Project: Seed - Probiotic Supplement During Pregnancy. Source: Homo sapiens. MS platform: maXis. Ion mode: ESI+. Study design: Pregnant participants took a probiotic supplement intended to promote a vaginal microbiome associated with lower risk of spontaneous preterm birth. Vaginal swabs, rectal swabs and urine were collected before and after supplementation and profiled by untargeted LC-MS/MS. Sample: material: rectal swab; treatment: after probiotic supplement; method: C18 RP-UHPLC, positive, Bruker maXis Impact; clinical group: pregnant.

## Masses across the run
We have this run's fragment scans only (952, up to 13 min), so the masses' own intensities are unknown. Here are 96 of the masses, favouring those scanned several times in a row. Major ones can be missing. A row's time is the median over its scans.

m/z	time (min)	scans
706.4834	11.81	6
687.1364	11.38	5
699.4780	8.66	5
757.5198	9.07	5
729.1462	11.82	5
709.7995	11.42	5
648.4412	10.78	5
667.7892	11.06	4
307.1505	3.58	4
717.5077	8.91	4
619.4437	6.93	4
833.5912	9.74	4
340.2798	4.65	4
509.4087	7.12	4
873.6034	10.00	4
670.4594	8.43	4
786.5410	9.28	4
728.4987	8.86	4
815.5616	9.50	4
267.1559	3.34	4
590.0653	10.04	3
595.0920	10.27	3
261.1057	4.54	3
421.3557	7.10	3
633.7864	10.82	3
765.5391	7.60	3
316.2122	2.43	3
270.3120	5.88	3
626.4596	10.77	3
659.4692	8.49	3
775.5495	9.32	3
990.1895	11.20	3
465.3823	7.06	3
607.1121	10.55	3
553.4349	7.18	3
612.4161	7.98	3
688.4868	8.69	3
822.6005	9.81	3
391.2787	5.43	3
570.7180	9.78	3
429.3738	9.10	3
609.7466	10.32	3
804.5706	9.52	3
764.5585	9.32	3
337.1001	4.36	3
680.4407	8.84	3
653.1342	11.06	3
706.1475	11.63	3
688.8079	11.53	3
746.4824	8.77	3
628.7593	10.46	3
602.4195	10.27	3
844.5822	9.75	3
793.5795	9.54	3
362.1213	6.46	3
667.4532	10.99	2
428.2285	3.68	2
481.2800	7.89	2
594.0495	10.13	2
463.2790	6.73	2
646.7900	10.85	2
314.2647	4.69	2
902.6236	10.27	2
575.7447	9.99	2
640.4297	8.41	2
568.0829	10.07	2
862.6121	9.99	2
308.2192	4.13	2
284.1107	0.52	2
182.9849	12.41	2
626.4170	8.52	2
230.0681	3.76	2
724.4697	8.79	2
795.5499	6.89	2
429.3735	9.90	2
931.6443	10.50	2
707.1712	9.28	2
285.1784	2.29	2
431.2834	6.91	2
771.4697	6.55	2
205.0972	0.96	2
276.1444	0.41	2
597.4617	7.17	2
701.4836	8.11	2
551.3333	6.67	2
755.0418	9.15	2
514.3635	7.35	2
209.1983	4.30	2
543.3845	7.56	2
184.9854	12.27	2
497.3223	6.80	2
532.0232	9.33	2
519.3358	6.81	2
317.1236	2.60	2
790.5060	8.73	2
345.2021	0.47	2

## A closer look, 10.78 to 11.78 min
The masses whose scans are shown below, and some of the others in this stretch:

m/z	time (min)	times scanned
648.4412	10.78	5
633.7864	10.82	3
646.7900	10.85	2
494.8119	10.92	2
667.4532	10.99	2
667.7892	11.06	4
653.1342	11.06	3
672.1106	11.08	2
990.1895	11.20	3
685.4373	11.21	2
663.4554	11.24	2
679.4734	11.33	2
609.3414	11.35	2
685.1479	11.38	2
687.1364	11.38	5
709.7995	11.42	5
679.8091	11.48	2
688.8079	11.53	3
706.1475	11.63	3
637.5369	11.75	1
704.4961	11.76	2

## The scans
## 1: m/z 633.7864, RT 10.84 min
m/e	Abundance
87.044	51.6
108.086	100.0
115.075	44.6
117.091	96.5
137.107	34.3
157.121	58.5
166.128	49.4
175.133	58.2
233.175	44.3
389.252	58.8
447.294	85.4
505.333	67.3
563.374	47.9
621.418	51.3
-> Fragments with one fitting formula: 87.044 C4H7O2+. Formula: undetermined. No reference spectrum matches.

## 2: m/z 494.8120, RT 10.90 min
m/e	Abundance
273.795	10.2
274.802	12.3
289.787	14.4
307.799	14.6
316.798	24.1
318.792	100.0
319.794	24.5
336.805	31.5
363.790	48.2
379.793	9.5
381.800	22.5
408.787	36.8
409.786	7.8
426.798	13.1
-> Likely inorganic or metal-containing ion.

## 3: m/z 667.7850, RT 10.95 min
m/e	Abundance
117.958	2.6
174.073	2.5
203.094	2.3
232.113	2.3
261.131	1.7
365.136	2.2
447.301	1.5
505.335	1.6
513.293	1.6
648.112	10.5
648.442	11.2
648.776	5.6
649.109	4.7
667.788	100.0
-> Likely inorganic or metal-containing ion. This scan alone may not settle the call.

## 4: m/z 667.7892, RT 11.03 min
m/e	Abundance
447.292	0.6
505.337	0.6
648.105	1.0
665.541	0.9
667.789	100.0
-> Likely inorganic or metal-containing ion. This scan alone may not settle the call.

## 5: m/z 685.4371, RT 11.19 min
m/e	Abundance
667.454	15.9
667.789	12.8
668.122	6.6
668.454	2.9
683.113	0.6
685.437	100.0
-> The ion is C42H63NaO4P+. This ion alone may not settle the call.

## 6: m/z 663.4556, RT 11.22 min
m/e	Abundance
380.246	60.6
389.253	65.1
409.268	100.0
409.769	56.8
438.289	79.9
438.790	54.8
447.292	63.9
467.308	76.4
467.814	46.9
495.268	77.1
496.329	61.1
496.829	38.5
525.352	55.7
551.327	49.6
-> The ion is C42H64O4P+. This scan alone may not settle the call.

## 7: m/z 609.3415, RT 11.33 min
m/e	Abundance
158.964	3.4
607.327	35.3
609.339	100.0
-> Best ion formula, uncertain: C34H50NaO8+. This scan alone may not settle the call.

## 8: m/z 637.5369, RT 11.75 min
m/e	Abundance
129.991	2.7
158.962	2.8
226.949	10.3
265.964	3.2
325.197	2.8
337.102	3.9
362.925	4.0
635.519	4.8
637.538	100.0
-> Likely inorganic or metal-containing ion. This scan alone may not settle the call.

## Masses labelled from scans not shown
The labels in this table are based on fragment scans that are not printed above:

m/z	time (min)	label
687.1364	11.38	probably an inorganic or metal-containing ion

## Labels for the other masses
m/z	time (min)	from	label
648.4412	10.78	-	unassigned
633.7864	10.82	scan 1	unassigned
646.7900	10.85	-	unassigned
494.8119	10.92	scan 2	probably an inorganic or metal-containing ion
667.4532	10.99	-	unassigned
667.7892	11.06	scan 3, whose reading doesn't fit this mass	unassigned
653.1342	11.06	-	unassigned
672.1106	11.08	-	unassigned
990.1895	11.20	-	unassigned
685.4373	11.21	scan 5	probably C42H63NaO4P+
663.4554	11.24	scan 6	probably C42H64O4P+
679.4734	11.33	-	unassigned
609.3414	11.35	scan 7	tentatively C34H50NaO8+
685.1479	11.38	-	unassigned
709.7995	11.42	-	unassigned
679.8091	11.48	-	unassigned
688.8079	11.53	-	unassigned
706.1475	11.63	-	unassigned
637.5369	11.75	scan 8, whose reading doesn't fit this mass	unassigned
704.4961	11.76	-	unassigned